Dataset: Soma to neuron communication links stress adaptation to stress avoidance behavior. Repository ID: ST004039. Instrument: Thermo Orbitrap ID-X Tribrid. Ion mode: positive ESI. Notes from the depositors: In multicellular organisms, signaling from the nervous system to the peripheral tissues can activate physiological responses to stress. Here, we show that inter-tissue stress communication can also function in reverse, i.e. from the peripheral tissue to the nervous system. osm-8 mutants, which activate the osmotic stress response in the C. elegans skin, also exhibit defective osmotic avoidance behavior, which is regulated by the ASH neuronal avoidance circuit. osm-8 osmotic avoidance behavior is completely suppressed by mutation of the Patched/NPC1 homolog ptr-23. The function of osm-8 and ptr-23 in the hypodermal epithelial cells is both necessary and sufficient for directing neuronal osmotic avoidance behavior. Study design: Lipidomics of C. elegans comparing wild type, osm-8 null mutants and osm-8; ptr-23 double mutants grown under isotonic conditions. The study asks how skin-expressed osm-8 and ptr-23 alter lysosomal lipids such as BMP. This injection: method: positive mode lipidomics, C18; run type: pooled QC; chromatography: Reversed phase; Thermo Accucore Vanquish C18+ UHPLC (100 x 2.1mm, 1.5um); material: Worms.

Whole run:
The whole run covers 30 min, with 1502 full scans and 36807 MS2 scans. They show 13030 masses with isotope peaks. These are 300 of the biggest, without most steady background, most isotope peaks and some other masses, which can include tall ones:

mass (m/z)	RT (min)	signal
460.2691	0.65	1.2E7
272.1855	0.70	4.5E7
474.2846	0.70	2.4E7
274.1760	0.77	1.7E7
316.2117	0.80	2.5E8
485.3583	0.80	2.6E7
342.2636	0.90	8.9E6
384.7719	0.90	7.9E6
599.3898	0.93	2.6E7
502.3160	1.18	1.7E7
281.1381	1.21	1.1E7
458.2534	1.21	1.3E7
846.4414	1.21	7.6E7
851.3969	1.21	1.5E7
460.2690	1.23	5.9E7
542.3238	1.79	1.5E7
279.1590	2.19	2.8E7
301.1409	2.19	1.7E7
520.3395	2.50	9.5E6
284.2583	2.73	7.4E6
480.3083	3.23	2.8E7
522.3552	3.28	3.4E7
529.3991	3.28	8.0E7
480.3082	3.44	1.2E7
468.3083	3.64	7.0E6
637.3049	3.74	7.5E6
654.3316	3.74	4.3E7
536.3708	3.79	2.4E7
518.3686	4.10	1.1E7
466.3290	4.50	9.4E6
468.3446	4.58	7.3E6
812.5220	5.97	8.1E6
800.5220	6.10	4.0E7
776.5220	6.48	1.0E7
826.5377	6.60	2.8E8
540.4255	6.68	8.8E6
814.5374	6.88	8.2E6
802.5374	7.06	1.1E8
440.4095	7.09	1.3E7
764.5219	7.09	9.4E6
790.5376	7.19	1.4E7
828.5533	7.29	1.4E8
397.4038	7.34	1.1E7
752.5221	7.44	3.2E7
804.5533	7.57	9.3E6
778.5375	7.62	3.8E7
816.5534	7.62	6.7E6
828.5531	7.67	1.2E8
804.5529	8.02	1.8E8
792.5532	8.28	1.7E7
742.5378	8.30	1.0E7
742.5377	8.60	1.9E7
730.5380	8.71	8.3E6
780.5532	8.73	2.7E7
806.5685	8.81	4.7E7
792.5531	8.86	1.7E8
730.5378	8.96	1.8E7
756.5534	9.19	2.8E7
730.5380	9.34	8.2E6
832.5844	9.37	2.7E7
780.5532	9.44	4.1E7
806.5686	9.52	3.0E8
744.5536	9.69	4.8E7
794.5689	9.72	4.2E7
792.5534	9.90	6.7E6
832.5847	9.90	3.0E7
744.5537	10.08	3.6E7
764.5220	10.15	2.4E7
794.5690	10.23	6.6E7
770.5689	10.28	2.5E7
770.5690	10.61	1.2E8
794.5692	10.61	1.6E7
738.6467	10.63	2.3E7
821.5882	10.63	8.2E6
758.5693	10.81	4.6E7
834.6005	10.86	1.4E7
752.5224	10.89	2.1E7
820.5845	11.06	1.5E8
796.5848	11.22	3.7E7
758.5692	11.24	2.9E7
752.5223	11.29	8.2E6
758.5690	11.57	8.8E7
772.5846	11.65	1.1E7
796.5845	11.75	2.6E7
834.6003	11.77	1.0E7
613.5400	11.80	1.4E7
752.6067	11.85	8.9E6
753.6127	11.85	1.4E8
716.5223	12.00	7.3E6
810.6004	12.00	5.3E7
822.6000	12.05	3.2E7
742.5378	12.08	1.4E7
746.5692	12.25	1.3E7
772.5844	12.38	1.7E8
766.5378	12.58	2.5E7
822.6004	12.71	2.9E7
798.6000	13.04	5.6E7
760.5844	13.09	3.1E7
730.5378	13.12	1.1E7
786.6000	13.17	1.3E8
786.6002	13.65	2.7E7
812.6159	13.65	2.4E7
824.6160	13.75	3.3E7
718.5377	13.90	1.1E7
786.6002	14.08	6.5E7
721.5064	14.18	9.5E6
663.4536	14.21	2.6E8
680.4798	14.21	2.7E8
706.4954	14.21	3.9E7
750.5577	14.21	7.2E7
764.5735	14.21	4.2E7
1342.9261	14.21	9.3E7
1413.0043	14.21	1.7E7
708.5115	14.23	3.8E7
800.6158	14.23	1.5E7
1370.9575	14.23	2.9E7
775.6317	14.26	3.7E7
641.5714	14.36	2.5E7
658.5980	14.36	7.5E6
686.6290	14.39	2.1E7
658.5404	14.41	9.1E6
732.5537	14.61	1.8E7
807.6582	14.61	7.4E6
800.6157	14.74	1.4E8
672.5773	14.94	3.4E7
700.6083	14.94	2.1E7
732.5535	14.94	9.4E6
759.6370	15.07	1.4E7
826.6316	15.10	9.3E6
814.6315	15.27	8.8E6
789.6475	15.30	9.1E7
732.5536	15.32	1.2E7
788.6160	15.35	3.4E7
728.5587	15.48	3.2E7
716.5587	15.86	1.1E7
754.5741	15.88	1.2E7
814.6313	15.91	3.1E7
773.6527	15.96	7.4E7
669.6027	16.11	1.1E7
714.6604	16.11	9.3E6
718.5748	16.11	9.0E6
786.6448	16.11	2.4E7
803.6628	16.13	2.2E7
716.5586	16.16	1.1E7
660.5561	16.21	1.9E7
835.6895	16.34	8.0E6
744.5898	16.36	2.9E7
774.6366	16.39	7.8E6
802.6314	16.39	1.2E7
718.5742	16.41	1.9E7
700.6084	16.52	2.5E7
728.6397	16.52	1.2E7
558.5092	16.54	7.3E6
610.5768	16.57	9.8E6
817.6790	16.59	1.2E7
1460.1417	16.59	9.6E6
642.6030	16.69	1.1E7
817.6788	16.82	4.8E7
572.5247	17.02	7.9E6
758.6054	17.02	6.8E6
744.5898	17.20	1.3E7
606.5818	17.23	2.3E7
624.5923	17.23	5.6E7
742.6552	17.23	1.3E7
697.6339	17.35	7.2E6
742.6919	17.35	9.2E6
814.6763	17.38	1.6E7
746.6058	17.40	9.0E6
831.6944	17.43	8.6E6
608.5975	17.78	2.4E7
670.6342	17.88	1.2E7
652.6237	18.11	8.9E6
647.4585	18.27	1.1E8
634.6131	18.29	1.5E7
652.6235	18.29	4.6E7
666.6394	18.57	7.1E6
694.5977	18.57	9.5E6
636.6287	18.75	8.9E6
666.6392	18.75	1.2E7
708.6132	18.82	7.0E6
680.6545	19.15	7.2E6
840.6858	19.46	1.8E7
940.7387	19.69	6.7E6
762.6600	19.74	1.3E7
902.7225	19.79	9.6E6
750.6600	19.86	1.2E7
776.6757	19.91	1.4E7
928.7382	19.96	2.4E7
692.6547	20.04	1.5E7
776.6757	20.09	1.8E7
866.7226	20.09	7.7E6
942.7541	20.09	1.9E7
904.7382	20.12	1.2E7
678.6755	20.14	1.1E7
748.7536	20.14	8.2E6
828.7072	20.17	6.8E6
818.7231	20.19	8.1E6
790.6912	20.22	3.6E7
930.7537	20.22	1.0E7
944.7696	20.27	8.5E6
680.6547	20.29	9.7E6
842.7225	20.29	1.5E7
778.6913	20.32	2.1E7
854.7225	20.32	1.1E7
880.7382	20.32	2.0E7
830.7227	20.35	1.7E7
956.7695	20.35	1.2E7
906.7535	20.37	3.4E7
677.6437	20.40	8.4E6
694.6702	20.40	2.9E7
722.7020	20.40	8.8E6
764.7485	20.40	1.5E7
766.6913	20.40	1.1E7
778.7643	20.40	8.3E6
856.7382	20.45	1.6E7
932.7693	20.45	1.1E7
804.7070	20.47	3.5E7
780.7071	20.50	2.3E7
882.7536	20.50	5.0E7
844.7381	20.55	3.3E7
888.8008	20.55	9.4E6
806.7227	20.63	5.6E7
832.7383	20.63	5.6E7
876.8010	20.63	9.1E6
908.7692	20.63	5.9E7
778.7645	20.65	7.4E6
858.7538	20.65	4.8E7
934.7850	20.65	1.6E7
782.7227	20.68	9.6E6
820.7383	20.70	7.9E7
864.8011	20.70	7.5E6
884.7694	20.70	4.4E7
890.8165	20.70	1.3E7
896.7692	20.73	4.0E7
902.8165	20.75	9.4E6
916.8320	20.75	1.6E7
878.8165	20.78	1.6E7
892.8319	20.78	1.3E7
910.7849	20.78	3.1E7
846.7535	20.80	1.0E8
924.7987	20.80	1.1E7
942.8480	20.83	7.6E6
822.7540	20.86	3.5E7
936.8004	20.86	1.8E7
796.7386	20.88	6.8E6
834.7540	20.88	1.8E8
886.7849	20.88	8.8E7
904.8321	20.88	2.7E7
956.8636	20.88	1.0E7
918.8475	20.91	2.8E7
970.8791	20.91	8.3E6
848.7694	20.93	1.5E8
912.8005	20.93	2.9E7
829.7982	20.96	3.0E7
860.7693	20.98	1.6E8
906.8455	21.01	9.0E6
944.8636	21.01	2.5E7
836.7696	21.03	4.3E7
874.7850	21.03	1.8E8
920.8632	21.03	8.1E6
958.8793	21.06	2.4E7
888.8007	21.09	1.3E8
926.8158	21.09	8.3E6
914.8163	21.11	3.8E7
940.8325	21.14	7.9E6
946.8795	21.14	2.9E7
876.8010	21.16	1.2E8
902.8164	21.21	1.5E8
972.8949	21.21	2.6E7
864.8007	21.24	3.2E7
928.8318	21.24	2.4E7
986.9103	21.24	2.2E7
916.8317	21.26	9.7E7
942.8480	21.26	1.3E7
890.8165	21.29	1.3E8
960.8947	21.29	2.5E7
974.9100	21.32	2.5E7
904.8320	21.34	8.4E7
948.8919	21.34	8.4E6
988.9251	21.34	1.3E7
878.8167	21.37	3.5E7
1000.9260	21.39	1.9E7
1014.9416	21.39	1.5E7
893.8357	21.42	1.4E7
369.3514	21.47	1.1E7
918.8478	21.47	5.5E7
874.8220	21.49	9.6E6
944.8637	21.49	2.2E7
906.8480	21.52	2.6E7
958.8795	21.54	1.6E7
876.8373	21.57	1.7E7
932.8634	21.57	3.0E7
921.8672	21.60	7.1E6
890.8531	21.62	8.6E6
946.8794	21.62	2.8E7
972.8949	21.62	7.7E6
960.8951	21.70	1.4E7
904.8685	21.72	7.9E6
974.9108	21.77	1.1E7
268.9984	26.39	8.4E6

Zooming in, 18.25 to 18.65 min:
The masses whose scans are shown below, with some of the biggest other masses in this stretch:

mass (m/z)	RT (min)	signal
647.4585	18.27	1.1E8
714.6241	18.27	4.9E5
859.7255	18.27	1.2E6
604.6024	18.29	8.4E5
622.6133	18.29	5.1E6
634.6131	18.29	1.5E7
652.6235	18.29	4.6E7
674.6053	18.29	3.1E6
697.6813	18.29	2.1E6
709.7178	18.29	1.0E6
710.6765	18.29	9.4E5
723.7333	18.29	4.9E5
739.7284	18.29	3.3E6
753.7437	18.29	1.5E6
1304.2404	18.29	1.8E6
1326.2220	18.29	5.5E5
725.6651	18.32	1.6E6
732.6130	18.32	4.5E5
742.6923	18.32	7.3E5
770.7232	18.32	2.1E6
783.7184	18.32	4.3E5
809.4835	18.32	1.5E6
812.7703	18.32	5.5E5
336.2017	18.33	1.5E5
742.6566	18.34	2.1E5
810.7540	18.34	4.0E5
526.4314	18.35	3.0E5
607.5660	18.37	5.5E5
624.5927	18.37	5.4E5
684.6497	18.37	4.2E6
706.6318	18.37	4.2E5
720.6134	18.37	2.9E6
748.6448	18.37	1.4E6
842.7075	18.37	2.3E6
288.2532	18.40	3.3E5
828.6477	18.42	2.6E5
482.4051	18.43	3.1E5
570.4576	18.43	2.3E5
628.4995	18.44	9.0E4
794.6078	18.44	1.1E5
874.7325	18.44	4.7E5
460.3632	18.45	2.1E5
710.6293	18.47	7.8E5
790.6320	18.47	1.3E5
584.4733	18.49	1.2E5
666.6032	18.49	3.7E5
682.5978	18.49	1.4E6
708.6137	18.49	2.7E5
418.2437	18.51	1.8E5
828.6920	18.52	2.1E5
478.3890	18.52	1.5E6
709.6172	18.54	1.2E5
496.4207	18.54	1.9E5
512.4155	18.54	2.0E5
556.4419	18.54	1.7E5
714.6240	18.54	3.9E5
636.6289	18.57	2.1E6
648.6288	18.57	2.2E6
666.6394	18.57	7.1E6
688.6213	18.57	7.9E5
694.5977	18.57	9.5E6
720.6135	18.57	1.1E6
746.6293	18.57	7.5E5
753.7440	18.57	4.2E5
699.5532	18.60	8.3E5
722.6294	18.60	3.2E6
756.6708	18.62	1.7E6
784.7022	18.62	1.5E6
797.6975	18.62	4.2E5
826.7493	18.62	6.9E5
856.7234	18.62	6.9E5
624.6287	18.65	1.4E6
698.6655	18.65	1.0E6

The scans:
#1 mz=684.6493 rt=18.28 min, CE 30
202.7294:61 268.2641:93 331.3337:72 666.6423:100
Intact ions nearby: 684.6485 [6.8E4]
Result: Best ion formula, uncertain: C42H86NO5+.

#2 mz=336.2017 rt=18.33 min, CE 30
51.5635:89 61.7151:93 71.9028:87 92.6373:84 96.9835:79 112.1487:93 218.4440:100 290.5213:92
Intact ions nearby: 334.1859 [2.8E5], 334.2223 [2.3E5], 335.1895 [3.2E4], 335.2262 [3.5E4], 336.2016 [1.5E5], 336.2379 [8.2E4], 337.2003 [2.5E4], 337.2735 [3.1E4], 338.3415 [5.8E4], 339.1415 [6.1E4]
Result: The ion is C15H30NO7+. A better scan would help confirm this. Some main peaks are unassigned, so the spectrum may be mixed.

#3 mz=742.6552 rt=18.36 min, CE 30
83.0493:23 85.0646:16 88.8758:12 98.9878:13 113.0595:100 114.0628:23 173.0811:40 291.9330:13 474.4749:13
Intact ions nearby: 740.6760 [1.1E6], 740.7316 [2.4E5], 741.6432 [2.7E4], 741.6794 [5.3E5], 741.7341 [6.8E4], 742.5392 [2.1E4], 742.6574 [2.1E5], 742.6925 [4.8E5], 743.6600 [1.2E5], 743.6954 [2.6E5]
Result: Fragments with one fitting formula: 113.0595 C6H9O2+, 85.0646 C5H9O+, 83.0493 C5H7O+. The spectrum may be mixed.

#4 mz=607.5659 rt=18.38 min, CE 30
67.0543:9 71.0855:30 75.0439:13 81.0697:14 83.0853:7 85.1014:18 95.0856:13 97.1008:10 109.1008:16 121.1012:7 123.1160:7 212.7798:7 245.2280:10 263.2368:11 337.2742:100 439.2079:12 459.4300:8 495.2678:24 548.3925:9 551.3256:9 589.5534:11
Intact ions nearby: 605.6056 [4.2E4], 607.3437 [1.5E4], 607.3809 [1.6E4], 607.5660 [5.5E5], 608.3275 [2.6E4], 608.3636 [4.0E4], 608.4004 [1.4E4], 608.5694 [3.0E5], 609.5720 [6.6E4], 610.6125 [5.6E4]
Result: The ion is C39H75O4+.

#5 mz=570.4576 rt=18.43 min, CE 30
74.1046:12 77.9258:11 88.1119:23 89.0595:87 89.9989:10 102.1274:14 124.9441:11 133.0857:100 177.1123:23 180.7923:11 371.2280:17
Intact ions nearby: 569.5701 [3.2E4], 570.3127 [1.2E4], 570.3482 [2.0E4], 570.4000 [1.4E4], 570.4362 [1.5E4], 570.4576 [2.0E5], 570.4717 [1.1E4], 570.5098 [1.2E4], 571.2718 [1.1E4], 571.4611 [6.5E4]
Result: The ion is C29H64NO9+. Confidence 0.97.
Peak formulas, by exact mass:
- 89.0595: C4H9O2+
- 133.0857: C6H13O3+
- 177.1123: C8H17O4+
- 371.2280: C16H35O9+

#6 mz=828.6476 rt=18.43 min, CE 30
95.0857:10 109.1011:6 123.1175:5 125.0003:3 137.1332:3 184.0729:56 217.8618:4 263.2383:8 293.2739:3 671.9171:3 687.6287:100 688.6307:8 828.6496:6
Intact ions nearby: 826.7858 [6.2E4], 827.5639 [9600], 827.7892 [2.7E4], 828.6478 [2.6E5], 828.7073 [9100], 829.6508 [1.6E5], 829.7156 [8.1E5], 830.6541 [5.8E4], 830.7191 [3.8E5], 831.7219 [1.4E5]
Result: The ion is C47H91NO8P+. Confidence 0.99. Class: Glycerophospholipids.
Peak formulas, by exact mass:
- 95.0857: C7H11+
- 109.1011: C8H13+
- 123.1175: C9H15+
- 184.0729: C5H15NO4P+
- 687.6287: C45H83O4+
- 828.6496: C47H91NO8P+ (precursor)

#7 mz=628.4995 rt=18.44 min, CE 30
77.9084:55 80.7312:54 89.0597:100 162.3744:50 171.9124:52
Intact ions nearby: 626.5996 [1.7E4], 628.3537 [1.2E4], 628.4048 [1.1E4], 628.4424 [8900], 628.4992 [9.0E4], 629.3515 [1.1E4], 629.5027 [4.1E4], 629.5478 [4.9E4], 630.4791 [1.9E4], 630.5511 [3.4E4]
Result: Best ion formula, uncertain: C32H70NO10+. A better scan would help confirm this. Some main peaks are unassigned, so the spectrum may be mixed.

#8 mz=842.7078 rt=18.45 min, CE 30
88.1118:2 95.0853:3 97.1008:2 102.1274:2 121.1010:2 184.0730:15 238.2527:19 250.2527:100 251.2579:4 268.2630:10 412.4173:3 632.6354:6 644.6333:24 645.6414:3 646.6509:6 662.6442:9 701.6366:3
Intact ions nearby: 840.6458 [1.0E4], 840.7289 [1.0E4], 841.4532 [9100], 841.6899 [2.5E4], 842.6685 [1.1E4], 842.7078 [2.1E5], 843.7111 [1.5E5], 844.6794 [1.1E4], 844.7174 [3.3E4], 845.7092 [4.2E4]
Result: [M+H]+ of HexCer 43:1;O3, C49H95NO9. Confidence 0.96.
Peak formulas, by exact mass:
- 238.2527: C16H32N+
- 250.2527: C17H32N+
- 268.2630: C17H34NO+
- 644.6333: C43H82NO2+
- 662.6442: C43H84NO3+

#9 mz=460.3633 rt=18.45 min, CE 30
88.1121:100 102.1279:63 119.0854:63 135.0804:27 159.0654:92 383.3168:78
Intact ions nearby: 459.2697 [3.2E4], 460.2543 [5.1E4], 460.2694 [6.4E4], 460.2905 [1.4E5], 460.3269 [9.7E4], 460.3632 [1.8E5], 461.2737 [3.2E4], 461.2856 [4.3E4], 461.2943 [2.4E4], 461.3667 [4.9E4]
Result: The ion is C25H50NO6+. Confidence 0.96.
Peak formulas, by exact mass:
- 119.0854: C9H11+
- 135.0804: C9H11O+
- 159.0654: C7H11O4+

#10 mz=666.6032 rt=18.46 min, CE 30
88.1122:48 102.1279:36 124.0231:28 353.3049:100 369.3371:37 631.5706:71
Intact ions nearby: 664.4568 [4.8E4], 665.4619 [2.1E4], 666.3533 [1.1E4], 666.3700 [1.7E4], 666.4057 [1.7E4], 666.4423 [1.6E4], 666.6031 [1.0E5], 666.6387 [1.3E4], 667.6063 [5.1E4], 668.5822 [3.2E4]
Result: The ion is C41H80NO5+. Confidence 0.99.
Peak formulas, by exact mass:
- 353.3049: C22H41O3+

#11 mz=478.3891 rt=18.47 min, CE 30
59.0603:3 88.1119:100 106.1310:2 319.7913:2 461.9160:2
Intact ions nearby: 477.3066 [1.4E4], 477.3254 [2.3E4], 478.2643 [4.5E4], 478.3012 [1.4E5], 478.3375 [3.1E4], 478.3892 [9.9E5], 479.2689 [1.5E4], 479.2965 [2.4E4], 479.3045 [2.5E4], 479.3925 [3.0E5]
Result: The ion is C29H52NO4+. Confidence 0.94.
Peak formulas, by exact mass:
- 88.1119: C5H14N+

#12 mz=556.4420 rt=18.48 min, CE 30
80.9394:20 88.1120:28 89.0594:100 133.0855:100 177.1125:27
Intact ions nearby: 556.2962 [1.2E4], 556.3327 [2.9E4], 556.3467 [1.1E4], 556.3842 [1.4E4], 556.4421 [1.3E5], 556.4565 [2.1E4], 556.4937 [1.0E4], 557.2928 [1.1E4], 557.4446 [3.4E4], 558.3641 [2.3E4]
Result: The ion is C28H62NO9+. Confidence 0.97.
Peak formulas, by exact mass:
- 89.0594: C4H9O2+
- 133.0855: C6H13O3+
- 177.1125: C8H17O4+

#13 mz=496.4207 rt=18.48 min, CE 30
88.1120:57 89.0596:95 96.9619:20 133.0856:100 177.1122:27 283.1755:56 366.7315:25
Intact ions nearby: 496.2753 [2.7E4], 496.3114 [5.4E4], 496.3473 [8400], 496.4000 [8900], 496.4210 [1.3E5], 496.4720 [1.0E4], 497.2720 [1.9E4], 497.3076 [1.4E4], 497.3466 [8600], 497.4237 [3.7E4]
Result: The ion is C26H58NO7+. Confidence 0.92.
Peak formulas, by exact mass:
- 283.1755: C12H27O7+

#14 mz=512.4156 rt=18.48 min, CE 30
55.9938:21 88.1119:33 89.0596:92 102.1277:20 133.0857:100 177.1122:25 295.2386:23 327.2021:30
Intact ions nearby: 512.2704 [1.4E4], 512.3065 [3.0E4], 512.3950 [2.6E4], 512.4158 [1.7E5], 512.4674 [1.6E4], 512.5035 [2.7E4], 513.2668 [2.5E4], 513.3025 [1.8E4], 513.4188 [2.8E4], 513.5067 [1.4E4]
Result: The ion is C26H58NO8+. Confidence 0.99.
Peak formulas, by exact mass:
- 89.0596: C4H9O2+
- 133.0857: C6H13O3+
- 177.1122: C8H17O4+

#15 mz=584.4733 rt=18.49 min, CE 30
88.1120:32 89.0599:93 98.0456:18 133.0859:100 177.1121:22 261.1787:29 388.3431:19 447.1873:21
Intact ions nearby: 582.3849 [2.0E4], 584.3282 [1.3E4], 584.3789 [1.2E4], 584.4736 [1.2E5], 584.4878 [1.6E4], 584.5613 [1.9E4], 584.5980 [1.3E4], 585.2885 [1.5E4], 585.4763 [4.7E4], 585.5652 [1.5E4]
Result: The ion is C30H66NO9+. Confidence 0.97.
Peak formulas, by exact mass:
- 89.0599: C4H9O2+
- 133.0859: C6H13O3+
- 177.1121: C8H17O4+

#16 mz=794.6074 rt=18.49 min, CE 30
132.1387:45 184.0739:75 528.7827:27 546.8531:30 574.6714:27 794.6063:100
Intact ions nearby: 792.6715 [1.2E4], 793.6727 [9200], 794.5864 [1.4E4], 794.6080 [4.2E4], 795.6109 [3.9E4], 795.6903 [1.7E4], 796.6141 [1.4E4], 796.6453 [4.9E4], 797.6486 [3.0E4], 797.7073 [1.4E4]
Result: Lipid: PC O-38:5 (C46H84NO7P, [M+H]+).
Peak formulas, by exact mass:
- 132.1387: C7H18NO+
- 184.0739: C5H15NO4P+
- 794.6063: C46H85NO7P+ (precursor)

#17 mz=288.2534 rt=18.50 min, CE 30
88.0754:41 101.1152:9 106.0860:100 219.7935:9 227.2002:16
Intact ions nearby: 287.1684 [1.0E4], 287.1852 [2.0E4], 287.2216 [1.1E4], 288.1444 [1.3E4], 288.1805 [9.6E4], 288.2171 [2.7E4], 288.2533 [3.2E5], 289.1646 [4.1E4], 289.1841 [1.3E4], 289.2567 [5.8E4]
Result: Lauryl diethanolamide, CCCCCCCCCCCC(=O)N(CCO)CCO or a close isomer (C16H33NO3, [M+H]+). Confidence 0.99.
Possible structures for C16H33NO3 [M+H]+ (probability):
- Lauryl diethanolamide, CCCCCCCCCCCC(=O)N(CCO)CCO 0.16
- not listed 0.84
Peak formulas, by exact mass:
- 88.0754: C4H10NO+
- 106.0860: C4H12NO2+
- 227.2002: C14H27O2+ (loss of C2H7NO)

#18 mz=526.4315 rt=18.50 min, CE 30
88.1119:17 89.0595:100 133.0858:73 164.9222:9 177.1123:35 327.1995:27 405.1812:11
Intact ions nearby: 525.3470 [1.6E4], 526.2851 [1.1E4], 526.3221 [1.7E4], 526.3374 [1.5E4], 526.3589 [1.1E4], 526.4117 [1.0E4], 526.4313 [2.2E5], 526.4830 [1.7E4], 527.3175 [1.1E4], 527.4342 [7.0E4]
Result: C27H60NO8+; most likely C27H56O8 as [M+NH4]+. No structure assigned. Confidence 0.97.
Possible structures for C27H56O8 [M+NH4]+ (probability):
- CCCCCCCCCCCCCOCCOCCOCCOCCOCCOCCOCCO 0.19
- CCCCCCCCCCCC(C)OCCOCCOCCOCCOCCOCCOCCO (in silico) 0.10
- not listed 0.71

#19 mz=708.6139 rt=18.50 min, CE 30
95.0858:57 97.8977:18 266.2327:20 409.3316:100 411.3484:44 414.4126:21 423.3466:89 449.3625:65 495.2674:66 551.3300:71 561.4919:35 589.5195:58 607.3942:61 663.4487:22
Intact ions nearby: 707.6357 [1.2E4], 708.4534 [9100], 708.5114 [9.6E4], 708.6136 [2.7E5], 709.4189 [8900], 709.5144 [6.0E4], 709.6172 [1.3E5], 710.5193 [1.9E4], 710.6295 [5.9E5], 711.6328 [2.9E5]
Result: Best ion formula, uncertain: C43H82NO6+.
Peak formulas, by exact mass:
- 95.0858: C7H11+
- 409.3316: C25H45O4+
- 423.3466: C26H47O4+
- 449.3625: C28H49O4+
- 589.5195: C38H69O4+

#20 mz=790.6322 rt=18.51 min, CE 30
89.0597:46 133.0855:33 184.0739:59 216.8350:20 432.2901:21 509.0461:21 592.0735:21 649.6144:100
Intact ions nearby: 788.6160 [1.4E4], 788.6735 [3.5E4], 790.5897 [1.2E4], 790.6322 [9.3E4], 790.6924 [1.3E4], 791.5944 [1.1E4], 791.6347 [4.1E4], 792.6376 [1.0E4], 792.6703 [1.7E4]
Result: The ion is C44H89NO8P+.

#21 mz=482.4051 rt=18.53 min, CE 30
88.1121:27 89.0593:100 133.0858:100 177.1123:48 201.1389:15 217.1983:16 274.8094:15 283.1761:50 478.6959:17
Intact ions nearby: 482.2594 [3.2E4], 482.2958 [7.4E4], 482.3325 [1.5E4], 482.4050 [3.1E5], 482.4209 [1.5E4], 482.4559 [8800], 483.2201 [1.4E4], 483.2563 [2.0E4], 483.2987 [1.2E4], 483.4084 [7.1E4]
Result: The ion is C25H56NO7+. Confidence 0.98. Class: Organooxygen compounds.

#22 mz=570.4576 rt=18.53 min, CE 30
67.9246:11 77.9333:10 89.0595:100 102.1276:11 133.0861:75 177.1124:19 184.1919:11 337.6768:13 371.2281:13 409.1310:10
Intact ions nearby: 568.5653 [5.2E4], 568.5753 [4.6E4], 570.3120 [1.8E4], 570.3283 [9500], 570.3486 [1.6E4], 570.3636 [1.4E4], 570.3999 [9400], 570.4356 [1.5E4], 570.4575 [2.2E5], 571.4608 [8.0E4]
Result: C29H64NO9+; most likely C29H60O9 as [M+NH4]+. No structure assigned. Confidence 0.93. Class: Organooxygen compounds.
Possible structures for C29H60O9 [M+NH4]+ (probability):
- CCCCCCCCCCCC(C)OCCOCCOCCOCCOCCOCCOCCOCCO 0.26
- CCCCCCCCCCCCCOCCOCCOCCOCCOCCOCCOCCOCCO 0.14
- CCCCCCCCCCC(CC)OCCOCCOCCOCCOCCOCCOCCOCCO (in silico) 0.04
- CCCCCCC(CCCCCC)OCCOCCOCCOCCOCCOCCOCCOCCO (in silico) 0.03
- not listed 0.53
Peak formulas, by exact mass:
- 89.0595: C4H9O2+
- 133.0861: C6H13O3+
- 177.1124: C8H17O4+

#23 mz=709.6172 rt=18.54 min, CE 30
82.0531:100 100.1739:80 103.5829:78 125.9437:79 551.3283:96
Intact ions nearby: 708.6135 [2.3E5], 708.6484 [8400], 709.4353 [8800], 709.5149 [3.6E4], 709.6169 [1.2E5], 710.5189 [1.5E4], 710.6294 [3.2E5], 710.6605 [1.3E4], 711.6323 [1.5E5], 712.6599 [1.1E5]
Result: The ion is C43H82NO6+. What was isolated is the M+1 isotope of that ion.

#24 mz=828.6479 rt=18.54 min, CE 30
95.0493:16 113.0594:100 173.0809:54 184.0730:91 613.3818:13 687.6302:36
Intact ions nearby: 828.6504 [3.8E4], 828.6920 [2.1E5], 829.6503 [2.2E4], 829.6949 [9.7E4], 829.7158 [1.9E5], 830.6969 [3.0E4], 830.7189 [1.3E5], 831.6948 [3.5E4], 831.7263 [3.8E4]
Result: Best ion formula, uncertain: C47H91NO8P+. Confidence 0.89. The spectrum may be mixed.
Peak formulas, by exact mass:
- 95.0493: C6H7O+
- 113.0594: C6H9O2+
- 173.0809: C8H13O4+
- 184.0730: C5H15NO4P+

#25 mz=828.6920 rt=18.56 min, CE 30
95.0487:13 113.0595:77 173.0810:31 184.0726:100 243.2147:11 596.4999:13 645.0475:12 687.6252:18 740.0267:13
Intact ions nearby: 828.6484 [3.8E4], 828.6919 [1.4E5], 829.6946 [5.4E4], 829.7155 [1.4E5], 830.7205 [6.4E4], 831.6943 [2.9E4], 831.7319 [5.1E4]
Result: Fragments with one fitting formula: 173.0810 C8H13O4+, 113.0595 C6H9O2+, 95.0487 C6H7O+.

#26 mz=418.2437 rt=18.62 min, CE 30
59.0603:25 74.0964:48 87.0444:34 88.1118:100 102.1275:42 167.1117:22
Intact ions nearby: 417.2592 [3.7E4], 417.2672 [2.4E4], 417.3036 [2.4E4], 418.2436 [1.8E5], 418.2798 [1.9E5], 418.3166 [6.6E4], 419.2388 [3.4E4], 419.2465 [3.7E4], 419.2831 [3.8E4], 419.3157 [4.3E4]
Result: Fragments with one fitting formula: 102.1275 C6H16N+, 88.1118 C5H14N+, 74.0964 C4H12N+, 59.0603 C2H7N2+. The spectrum may be mixed.

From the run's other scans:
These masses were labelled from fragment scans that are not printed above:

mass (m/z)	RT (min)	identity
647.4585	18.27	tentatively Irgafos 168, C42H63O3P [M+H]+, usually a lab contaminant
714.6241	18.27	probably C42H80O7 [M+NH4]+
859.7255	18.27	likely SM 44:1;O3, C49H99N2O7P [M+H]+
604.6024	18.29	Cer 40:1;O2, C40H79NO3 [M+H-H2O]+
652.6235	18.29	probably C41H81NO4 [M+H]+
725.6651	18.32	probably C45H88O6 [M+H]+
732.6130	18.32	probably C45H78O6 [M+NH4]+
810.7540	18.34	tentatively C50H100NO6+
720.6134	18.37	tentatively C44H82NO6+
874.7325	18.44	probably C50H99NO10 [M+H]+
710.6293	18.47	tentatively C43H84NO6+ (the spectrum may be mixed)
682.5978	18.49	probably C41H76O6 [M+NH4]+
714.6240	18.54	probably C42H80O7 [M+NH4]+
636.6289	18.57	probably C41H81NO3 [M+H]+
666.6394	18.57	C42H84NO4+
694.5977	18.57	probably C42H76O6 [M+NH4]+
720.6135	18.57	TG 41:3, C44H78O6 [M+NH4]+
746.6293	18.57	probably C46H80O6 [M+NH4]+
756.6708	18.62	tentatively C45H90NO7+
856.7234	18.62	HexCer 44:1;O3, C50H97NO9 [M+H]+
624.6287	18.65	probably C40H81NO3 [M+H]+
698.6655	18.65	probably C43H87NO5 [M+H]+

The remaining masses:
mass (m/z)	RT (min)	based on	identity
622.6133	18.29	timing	probably [M+H]+ of the molecule that gives 604.6024 (Cer 40:1;O2)
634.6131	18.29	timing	probably [M+H-H2O]+ of the molecule that gives 652.6235 (C41H81NO4)
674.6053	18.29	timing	probably [M+Na]+ of the molecule that gives 652.6235 (C41H81NO4)
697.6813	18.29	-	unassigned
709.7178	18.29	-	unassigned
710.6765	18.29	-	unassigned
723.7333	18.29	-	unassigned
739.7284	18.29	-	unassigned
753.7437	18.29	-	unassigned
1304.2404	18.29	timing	probably [2M+H]+ of the molecule that gives 652.6235 (C41H81NO4)
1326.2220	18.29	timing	probably [2M+Na]+ of the molecule that gives 652.6235 (C41H81NO4)
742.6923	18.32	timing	probably [M+NH4]+ of the molecule that gives 725.6651 (C45H88O6)
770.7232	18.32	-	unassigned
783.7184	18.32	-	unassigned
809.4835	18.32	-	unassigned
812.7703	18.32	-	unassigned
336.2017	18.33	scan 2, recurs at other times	probably C15H30NO7+ (the spectrum may be mixed) (perhaps background, or a peak's tail)
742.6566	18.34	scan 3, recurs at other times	unassigned (perhaps background, or a peak's tail)
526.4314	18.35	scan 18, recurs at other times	probably C27H56O8 [M+NH4]+ (perhaps background, or a peak's tail)
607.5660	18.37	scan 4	probably C39H75O4+
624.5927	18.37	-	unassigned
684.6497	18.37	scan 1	tentatively C42H86NO5+
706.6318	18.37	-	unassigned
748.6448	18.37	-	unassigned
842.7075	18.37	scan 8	HexCer 43:1;O3, C49H95NO9 [M+H]+
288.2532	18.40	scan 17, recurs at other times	Lauryl diethanolamide or an isomer, C16H33NO3 [M+H]+, usually a lab contaminant (perhaps background, or a peak's tail)
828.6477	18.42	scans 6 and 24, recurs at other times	C47H91NO8P+ (perhaps background, or a peak's tail)
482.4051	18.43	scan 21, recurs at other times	C25H56NO7+ (perhaps background, or a peak's tail)
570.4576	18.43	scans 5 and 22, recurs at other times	probably C29H60O9 [M+NH4]+ (perhaps background, or a peak's tail)
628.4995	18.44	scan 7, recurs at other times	tentatively C32H70NO10+ (the spectrum may be mixed) (perhaps background, or a peak's tail)
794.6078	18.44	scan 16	PC O-38:5, C46H84NO7P [M+H]+
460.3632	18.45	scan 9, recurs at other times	C25H50NO6+ (perhaps background, or a peak's tail)
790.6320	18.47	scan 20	probably C44H89NO8P+
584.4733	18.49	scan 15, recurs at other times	C30H66NO9+ (perhaps background, or a peak's tail)
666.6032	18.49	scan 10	C41H80NO5+
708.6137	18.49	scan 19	tentatively C43H82NO6+
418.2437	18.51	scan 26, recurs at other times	unassigned (perhaps background, or a peak's tail)
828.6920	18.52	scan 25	unassigned
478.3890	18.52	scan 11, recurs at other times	C29H52NO4+ (perhaps background, or a peak's tail)
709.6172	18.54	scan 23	perhaps an isotope peak of C43H82NO6+
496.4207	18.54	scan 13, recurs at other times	C26H58NO7+ (perhaps background, or a peak's tail)
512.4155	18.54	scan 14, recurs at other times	C26H58NO8+ (perhaps background, or a peak's tail)
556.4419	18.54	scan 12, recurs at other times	C28H62NO9+ (perhaps background, or a peak's tail)
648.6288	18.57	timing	probably [M+H-H2O]+ of the molecule that gives 666.6394 (C42H83NO4)
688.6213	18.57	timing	probably [M+Na]+ of the molecule that gives 666.6394 (C42H83NO4)
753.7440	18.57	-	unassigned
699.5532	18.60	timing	probably [M+Na]+ of the molecule that gives 694.5977 (C42H76O6)
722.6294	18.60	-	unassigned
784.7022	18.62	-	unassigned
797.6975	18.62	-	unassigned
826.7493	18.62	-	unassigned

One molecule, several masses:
- At 18.29 min, 2 masses probably come from one molecule, Cer 40:1;O2 (C40H79NO3): 604.6024 [M+H-H2O]+ and 622.6133 [M+H]+.
- At 18.29 min, 5 masses probably come from one molecule, C41H81NO4: 652.6235 [M+H]+, 674.6053 [M+Na]+, 634.6131 [M+H-H2O]+, 1304.2404 [2M+H]+ and 1326.2220 [2M+Na]+.
- At 18.32 min, 2 masses probably come from one molecule, C45H88O6: 725.6651 [M+H]+ and 742.6923 [M+NH4]+.
- At 18.57 min, 2 masses probably come from one molecule, C42H76O6: 694.5977 [M+NH4]+ and 699.5532 [M+Na]+.
- At 18.57 min, 3 masses probably come from one molecule, C42H83NO4: 666.6394 [M+H]+, 688.6213 [M+Na]+ and 648.6288 [M+H-H2O]+.